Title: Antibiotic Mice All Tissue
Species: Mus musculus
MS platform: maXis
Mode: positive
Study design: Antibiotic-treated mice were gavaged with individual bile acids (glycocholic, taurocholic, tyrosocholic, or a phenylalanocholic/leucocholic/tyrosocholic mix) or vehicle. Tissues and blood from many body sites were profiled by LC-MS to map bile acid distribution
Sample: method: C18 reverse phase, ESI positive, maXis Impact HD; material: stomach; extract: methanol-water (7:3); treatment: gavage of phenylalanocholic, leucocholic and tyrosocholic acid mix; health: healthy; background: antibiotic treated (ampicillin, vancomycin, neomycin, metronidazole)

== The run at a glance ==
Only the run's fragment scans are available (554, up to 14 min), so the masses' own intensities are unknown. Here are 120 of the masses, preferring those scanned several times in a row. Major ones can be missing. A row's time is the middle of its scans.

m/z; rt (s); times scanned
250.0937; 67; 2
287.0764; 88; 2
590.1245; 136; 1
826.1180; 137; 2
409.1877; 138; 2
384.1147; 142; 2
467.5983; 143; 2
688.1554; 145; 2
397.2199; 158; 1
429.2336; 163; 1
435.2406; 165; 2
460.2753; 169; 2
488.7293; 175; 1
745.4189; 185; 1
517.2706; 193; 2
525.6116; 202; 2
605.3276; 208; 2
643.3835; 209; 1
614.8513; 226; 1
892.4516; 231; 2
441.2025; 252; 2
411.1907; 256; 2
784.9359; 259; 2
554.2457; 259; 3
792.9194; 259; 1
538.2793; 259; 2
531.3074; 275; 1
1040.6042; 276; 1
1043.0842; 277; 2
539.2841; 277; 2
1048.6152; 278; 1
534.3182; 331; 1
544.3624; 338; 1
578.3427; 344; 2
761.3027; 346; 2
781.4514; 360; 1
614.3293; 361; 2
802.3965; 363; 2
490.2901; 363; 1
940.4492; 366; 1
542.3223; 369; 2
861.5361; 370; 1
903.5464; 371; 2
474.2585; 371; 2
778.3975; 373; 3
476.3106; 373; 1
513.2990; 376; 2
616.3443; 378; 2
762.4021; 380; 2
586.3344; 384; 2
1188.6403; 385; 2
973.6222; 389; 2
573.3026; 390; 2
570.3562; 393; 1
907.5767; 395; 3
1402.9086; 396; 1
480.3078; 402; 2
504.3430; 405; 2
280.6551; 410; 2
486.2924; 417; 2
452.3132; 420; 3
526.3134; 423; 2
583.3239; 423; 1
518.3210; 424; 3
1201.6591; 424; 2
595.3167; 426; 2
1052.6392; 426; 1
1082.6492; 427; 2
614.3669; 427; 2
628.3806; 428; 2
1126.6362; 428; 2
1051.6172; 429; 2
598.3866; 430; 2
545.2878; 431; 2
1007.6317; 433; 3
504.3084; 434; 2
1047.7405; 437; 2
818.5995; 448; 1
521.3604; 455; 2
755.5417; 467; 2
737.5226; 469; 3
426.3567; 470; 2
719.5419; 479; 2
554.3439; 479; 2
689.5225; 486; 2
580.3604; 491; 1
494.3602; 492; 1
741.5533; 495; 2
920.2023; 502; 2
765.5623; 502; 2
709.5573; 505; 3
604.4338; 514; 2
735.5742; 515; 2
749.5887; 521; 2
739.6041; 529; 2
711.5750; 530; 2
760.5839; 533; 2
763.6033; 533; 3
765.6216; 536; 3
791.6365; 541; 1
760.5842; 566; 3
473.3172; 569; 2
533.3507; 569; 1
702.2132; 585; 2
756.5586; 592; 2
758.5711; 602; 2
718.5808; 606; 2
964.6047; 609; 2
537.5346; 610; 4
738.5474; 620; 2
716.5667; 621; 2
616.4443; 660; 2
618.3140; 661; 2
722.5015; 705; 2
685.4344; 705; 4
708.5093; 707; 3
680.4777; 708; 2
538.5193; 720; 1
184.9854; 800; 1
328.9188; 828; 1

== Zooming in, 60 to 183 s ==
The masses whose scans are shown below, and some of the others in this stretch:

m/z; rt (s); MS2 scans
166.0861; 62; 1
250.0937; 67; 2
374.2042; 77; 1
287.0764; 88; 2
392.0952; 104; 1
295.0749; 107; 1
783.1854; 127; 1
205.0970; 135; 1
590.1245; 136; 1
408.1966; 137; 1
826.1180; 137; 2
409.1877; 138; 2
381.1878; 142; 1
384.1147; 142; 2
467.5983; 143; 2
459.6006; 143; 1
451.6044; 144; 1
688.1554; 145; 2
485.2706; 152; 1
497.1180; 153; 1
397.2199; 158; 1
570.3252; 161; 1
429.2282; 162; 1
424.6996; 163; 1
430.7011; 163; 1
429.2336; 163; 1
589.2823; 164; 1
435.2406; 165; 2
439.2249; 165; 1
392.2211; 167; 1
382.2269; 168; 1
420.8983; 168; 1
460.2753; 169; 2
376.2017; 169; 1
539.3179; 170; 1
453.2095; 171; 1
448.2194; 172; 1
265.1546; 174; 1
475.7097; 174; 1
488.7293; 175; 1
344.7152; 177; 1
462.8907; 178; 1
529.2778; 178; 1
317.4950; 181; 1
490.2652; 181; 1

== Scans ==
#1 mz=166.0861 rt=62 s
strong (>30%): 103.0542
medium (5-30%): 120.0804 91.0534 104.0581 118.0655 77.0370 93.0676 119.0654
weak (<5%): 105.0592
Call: Tentatively Phenylalanine, NC(Cc1ccccc1)C(=O)O or a related isomer (C9H11NO2, [M+H]+). A better scan would help confirm this. Confidence 0.50.
Peak formulas, by exact mass: 120.0804 C8H10N+ loss of CH2O2; 118.0655 C8H8N+ loss of CH4O2; 103.0542 C8H7+ loss of CH5NO2; 91.0534 C7H7+ loss of C2H5NO2
Structure candidates for C9H11NO2 [M+H]+, most likely first: Phenylalanine, NC(Cc1ccccc1)C(=O)O: 29%; something else: 71%

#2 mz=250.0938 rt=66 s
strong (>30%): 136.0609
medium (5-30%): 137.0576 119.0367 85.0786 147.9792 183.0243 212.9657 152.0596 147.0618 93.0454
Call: Likely formula C10H11N5O3 ([M+H]+, ion C10H12N5O3+). A better scan would help confirm this. Confidence 0.73.
Peak formulas, by exact mass: 137.0576 C6H7N3O+•; 136.0609 C5H6N5+; 119.0367 C7H5NO+•; 93.0454 C5H5N2+
Structure candidates for C10H11N5O3 [M+H]+, most likely first: Nc1ncnc2c1ncn2C1OC(CO)C=C1O: 8%; Nc1ncnc2c1ncn2C1C=C(O)C(CO)O1 (in silico): 5%; Nc1ncnc2c1ncn2C1OC(CO)C2OC21: 3%; something else: 84%

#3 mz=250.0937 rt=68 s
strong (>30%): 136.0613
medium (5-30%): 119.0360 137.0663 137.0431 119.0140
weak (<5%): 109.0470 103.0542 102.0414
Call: Likely formula C10H11N5O3 ([M+H]+, ion C10H12N5O3+). A better scan would help confirm this. Confidence 0.76.
Peak formulas, by exact mass: 136.0613 C5H6N5+; 119.0360 C7H5NO+•
Structure candidates for C10H11N5O3 [M+H]+, most likely first: Nc1ncnc2c1ncn2C1OC(CO)C=C1O: 8%; Nc1ncnc2c1ncn2C1C=C(O)C(CO)O1 (in silico): 5%; Nc1ncnc2c1ncn2C1OC(CO)C2OC21: 3%; something else: 84%

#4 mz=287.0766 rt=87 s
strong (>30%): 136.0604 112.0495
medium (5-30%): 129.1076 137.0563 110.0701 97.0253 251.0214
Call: Formula candidates: C13H11N4O4+ 0.22. By mass alone: 112.0495 C4H6N3O+.

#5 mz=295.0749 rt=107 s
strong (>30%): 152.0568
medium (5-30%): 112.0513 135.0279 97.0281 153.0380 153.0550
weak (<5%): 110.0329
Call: By mass alone: 153.0550 C8H9O3+, 97.0281 C5H5O2+.

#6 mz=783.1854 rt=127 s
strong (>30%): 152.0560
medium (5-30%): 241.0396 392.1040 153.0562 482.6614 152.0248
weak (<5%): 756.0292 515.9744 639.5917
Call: Ion formula probably C24H37N10O16P2+. This ion alone may not settle the call. Confidence 0.54.

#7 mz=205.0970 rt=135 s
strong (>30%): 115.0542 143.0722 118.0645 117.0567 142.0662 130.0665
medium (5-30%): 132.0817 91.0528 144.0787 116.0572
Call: Composition C11H13N2O2+; not identified further. A better scan would help confirm this. Confidence 0.90.
Peak formulas, by exact mass: 143.0722 C10H9N+•; 118.0645 C8H8N+ loss of C3H5NO2; 117.0567 C8H7N+•; 115.0542 C9H7+ loss of C2H6N2O2

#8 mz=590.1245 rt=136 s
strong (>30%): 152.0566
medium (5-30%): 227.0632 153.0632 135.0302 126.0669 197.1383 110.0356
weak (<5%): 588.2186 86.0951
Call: Likely formula C19H24N7O13P ([M+H]+, ion C19H25N7O13P+). Confidence 0.89.
Peak formulas, by exact mass: 152.0566 C5H6N5O+; 135.0302 C5H3N4O+
Structure candidates for C19H24N7O13P [M+H]+, most likely first: Nc1nc2c(ncn2C2OC(CO)C(OP(=O)(O)OCC3OC(n4ccc(=O)[nH]c4=O)C(O)C3O)C2O)c(=O)[nH]1: 10%; N=c1nc(O)c2ncn(C3OC(COP(=O)(O)OC4C(O)C(CO)OC4n4ccc(O)nc4=O)C(O)C3O)c2[nH]1: 6%; Nc1nc2c(ncn2C2OC(COP(=O)(O)OC3C(CO)OC(n4ccc(=O)[nH]c4=O)C3O)C(O)C2O)c(=O)[nH]1: 5%; Nc1nc2c(ncn2C2OC(COP(=O)(O)OCC3OC(n4ccc(=O)[nH]c4=O)C(O)C3O)C(O)C2O)c(=O)[nH]1: 4%; something else: 75%

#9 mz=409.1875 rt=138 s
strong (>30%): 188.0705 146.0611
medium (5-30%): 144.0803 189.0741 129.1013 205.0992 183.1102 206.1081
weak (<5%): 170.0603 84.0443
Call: Composition C22H25N4O4+; not identified further. Confidence 0.99. Likely class: Indoles and derivatives.
Peak formulas, by exact mass: 188.0705 C11H10NO2+; 170.0603 C11H8NO+; 144.0803 C10H10N+; 129.1013 C6H13N2O+; 84.0443 C4H6NO+

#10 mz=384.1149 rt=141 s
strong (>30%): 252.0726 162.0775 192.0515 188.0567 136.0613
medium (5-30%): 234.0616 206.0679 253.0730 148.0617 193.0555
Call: [M+H]+ of S-N6-succinyladenosine (C14H17N5O8); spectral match. O=C(O)CC(Nc1ncnc2c1ncn2C1OC(CO)C(O)C1O)C(=O)O.
Peak formulas, by exact mass: 252.0726 C9H10N5O4+; 234.0616 C9H8N5O3+; 206.0679 C10H10N2O3+•; 192.0515 C7H6N5O2+; 188.0567 C8H6N5O+; 162.0775 C7H8N5+; 148.0617 C6H6N5+; 136.0613 C5H6N5+ protonated adenine

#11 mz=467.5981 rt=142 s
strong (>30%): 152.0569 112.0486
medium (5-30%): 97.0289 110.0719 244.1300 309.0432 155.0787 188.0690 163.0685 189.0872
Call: By mass alone: 97.0289 C5H5O2+.

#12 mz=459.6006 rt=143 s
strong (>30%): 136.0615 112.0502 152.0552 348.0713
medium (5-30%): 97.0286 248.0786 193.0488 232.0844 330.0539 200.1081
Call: By mass alone: 136.0615 C5H6N5+, 112.0502 C4H6N3O+, 97.0286 C5H5O2+. Possible markers: 136.0615 (protonated adenine).

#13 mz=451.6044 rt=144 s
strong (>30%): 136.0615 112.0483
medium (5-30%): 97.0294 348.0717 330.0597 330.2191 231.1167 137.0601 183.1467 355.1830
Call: By mass alone: 137.0601 C8H9O2+, 136.0615 C5H6N5+. Possible markers: 136.0615 (protonated adenine).

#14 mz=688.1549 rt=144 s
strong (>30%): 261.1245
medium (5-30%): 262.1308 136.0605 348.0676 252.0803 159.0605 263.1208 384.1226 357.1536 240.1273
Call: C21H35N7O13P2S, seen as [M+H]+; assigned to 3'-Dephosphocoenzyme A, CC(C)(COP(=O)(O)OP(=O)(O)OCC1OC(n2cnc3c(N)ncnc32)C(O)C1O)C(O)C(=O)NCCC(=O)NCCS. Confidence 0.95.
Structure candidates for C21H35N7O13P2S [M+H]+, most likely first: 3'-Dephosphocoenzyme A, CC(C)(COP(=O)(O)OP(=O)(O)OCC1OC(n2cnc3c(N)ncnc32)C(O)C1O)C(O)C(=O)NCCC(=O)NCCS: 95%; something else: 5%

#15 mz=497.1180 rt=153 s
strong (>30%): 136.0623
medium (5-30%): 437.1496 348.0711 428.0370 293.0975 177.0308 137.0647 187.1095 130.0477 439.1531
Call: Likely formula C18H21N6O9P ([M+H]+, ion C18H22N6O9P+). Confidence 0.76.
Peak formulas, by exact mass: 177.0308 C6H10O4P+
Structure candidates for C18H21N6O9P [M+H]+, most likely first: 2-Amino-3-hydroxy-4-methylbenzoyl-AMP, Cc1ccc(C(=O)OP(=O)(O)OCC2OC(n3cnc4c(N)ncnc43)C(O)C2O)c(N)c1O: 45%; Cc1ncc(COP(=O)(O)OC2C(CO)OC(n3cnc4c(N)ncnc43)C2O)c(C=O)c1O: 6%; something else: 49%

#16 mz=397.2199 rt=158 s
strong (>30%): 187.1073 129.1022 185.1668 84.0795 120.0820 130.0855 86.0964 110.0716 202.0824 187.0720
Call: By mass alone: 129.1022 C6H13N2O+, 86.0964 C5H12N+. Possible markers: 86.0964 (leucine or isoleucine immonium).

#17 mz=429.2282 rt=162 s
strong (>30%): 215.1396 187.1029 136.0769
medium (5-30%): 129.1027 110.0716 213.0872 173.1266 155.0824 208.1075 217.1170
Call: By mass alone: 129.1027 C6H13N2O+.

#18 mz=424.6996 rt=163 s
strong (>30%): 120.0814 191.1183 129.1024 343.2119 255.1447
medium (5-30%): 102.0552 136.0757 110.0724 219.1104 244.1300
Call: By mass alone: 136.0757 C8H10NO+, 129.1024 C6H13N2O+, 102.0552 C4H8NO2+. Possible markers: 136.0757 (tyrosine immonium).

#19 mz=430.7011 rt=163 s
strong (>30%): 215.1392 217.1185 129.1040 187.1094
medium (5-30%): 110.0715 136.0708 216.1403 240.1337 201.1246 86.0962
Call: By mass alone: 86.0962 C5H12N+.

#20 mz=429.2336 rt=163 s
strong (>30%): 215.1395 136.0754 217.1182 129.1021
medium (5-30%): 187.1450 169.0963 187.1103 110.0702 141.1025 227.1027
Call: Ion formula probably C19H33N4O7+. A better scan would help confirm this. Confidence 0.74.
Peak formulas, by exact mass: 227.1027 C10H15N2O4+; 217.1182 C9H17N2O4+; 215.1395 C10H19N2O3+; 187.1103 C11H13N3+•; 169.0963 C8H13N2O2+; 141.1025 C7H13N2O+; 136.0754 C8H10NO+; 129.1021 C6H13N2O+; 110.0702 C5H8N3+

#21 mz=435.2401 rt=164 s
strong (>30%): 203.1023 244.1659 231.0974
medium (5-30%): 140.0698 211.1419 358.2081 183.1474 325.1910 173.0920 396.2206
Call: Probably not a sample metabolite as such: magnesium adduct ion, MgC15H38N3O8Na+. Confidence 0.59.

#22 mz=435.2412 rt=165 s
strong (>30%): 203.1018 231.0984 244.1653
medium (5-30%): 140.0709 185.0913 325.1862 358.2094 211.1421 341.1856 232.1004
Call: Probably not a sample metabolite as such: magnesium adduct ion, MgC15H38N3O8Na+. Confidence 0.59.

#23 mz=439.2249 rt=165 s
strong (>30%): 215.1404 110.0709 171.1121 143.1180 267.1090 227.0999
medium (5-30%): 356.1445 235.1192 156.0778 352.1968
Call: By mass alone: 143.1180 C7H15N2O+, 110.0709 C5H8N3+. Possible markers: 110.0709 (histidine immonium).

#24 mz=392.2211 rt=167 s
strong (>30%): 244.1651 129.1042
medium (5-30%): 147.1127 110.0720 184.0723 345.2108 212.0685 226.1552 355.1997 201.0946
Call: By mass alone: 147.1127 C6H15N2O2+.

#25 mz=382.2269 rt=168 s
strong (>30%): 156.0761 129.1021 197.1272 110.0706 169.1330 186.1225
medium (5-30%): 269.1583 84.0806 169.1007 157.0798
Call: By mass alone: 169.1007 C13H13+, 156.0761 C6H10N3O2+, 129.1021 C6H13N2O+, 110.0706 C5H8N3+, 84.0806 C5H10N+. Possible markers: 110.0706 (histidine immonium), 84.0806 (lysine or pipecolate immonium).

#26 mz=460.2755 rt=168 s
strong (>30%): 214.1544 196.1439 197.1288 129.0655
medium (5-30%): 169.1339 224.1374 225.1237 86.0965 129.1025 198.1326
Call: Likely formula C20H37N5O7 ([M+H]+, ion C20H38N5O7+). Confidence 0.97.
Peak formulas, by exact mass: 225.1237 C11H17N2O3+; 214.1544 C10H20N3O2+; 197.1288 C10H17N2O2+; 196.1439 C10H18N3O+; 169.1339 C9H17N2O+; 129.1025 C6H13N2O+; 129.0655 C5H9N2O2+; 86.0965 C5H12N+

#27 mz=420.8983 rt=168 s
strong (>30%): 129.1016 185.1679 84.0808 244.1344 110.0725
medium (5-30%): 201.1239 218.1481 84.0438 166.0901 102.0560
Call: By mass alone: 84.0808 C5H10N+, 84.0438 C4H6NO+. Possible markers: 84.0808 (lysine or pipecolate immonium), 84.0438 (glutamate or glutamine fragment).

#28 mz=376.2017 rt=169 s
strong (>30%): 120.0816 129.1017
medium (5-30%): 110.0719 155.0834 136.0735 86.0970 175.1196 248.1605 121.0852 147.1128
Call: By mass alone: 147.1128 C6H15N2O2+, 86.0970 C5H12N+. Possible markers: 86.0970 (leucine or isoleucine immonium).

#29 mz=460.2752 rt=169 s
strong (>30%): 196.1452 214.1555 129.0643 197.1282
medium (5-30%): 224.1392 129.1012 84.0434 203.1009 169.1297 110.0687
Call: Likely formula C20H37N5O7 ([M+H]+, ion C20H38N5O7+). A better scan would help confirm this. Confidence 0.92.
Peak formulas, by exact mass: 224.1392 C11H18N3O2+; 197.1282 C10H17N2O2+; 129.1012 C6H13N2O+; 84.0434 C4H6NO+

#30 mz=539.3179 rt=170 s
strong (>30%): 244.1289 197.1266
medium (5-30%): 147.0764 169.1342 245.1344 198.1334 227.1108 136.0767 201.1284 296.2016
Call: Ion formula probably C25H43N6O7+. Confidence 0.52.
Peak formulas, by exact mass: 296.2016 C20H26NO+; 244.1289 C10H18N3O4+; 197.1266 C8H15N5O+•; 147.0764 C5H11N2O3+
Structure candidates for C25H42N6O7 [M+H]+, most likely first: CC(C)C(NC(=O)C1CCCN1)C(=O)NC(C(=O)N1CCCC1C(=O)NC(CCC(N)=O)C(=O)O)C(C)C (in silico): 12%; something else: 88%

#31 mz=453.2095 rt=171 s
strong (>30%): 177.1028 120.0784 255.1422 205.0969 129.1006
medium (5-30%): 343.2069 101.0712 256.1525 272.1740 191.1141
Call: By mass alone: 101.0712 C4H9N2O+.

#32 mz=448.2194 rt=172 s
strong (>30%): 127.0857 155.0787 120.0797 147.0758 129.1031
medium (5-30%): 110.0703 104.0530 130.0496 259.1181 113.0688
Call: By mass alone: 147.0758 C5H11N2O3+, 130.0496 C5H8NO3+, 120.0797 C8H10N+, 110.0703 C5H8N3+. Possible markers: 120.0797 (phenylalanine immonium), 110.0703 (histidine immonium).

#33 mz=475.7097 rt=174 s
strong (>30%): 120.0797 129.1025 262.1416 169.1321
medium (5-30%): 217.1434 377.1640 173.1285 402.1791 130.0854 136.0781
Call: By mass alone: 129.1025 C6H13N2O+, 120.0797 C8H10N+. Possible markers: 120.0797 (phenylalanine immonium).

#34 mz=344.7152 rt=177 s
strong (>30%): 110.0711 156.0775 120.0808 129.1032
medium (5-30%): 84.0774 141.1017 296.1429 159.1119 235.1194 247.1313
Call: By mass alone: 120.0808 C8H10N+. Possible markers: 120.0808 (phenylalanine immonium).

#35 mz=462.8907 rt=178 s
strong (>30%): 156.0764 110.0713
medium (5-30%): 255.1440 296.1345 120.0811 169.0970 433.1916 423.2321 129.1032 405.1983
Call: By mass alone: 169.0970 C8H13N2O2+, 156.0764 C6H10N3O2+, 120.0811 C8H10N+. Possible markers: 120.0811 (phenylalanine immonium).

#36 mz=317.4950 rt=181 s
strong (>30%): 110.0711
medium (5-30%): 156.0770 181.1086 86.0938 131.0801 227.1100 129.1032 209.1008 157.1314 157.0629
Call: By mass alone: 110.0711 C5H8N3+. Possible markers: 110.0711 (histidine immonium).

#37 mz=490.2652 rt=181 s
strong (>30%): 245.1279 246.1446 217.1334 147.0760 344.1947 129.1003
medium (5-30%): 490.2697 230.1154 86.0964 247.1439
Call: Ion formula probably C24H36N5O6+. Confidence 0.61.
Peak formulas, by exact mass: 490.2697 C24H36N5O6+ (precursor); 344.1947 C19H26N3O3+; 247.1439 C14H19N2O2+; 246.1446 C10H20N3O4+; 245.1279 C14H17N2O2+; 217.1334 C13H17N2O+; 147.0760 C5H11N2O3+; 86.0964 C5H12N+

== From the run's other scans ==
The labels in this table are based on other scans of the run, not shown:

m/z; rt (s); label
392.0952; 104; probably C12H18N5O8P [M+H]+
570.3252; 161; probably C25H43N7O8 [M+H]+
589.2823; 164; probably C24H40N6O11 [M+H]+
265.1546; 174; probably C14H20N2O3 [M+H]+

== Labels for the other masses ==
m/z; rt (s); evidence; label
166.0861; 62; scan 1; tentatively Phenylalanine or an isomer, C9H11NO2 [M+H]+
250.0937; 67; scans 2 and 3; probably C10H11N5O3 [M+H]+
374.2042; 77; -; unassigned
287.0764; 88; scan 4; unassigned
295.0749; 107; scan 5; unassigned
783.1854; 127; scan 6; tentatively C24H37N10O16P2+
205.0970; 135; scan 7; probably C11H13N2O2+
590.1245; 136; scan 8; probably C19H24N7O13P [M+H]+
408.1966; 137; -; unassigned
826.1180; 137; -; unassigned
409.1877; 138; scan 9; C22H25N4O4+
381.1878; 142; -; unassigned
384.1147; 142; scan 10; putatively S-N6-succinyladenosine, C14H17N5O8 [M+H]+
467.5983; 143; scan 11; unassigned
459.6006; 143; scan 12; unassigned
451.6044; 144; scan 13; unassigned
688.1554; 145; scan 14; 3'-Dephosphocoenzyme A, C21H35N7O13P2S [M+H]+
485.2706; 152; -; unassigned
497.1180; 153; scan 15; probably C18H21N6O9P [M+H]+
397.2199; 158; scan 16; unassigned
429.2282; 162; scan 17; unassigned
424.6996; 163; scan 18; unassigned
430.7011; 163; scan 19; unassigned
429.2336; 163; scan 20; tentatively C19H33N4O7+
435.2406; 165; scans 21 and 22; probably a magnesium adduct ion
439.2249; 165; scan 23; unassigned
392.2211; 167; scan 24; unassigned
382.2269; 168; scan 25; unassigned
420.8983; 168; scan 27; unassigned
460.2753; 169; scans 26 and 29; probably C20H37N5O7 [M+H]+
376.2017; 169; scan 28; unassigned
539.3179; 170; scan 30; tentatively C25H43N6O7+
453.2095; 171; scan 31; unassigned
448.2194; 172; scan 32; unassigned
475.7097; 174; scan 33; unassigned
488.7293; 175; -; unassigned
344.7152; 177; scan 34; unassigned
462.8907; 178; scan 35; unassigned
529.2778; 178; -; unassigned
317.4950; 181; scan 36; unassigned
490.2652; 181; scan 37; tentatively C24H36N5O6+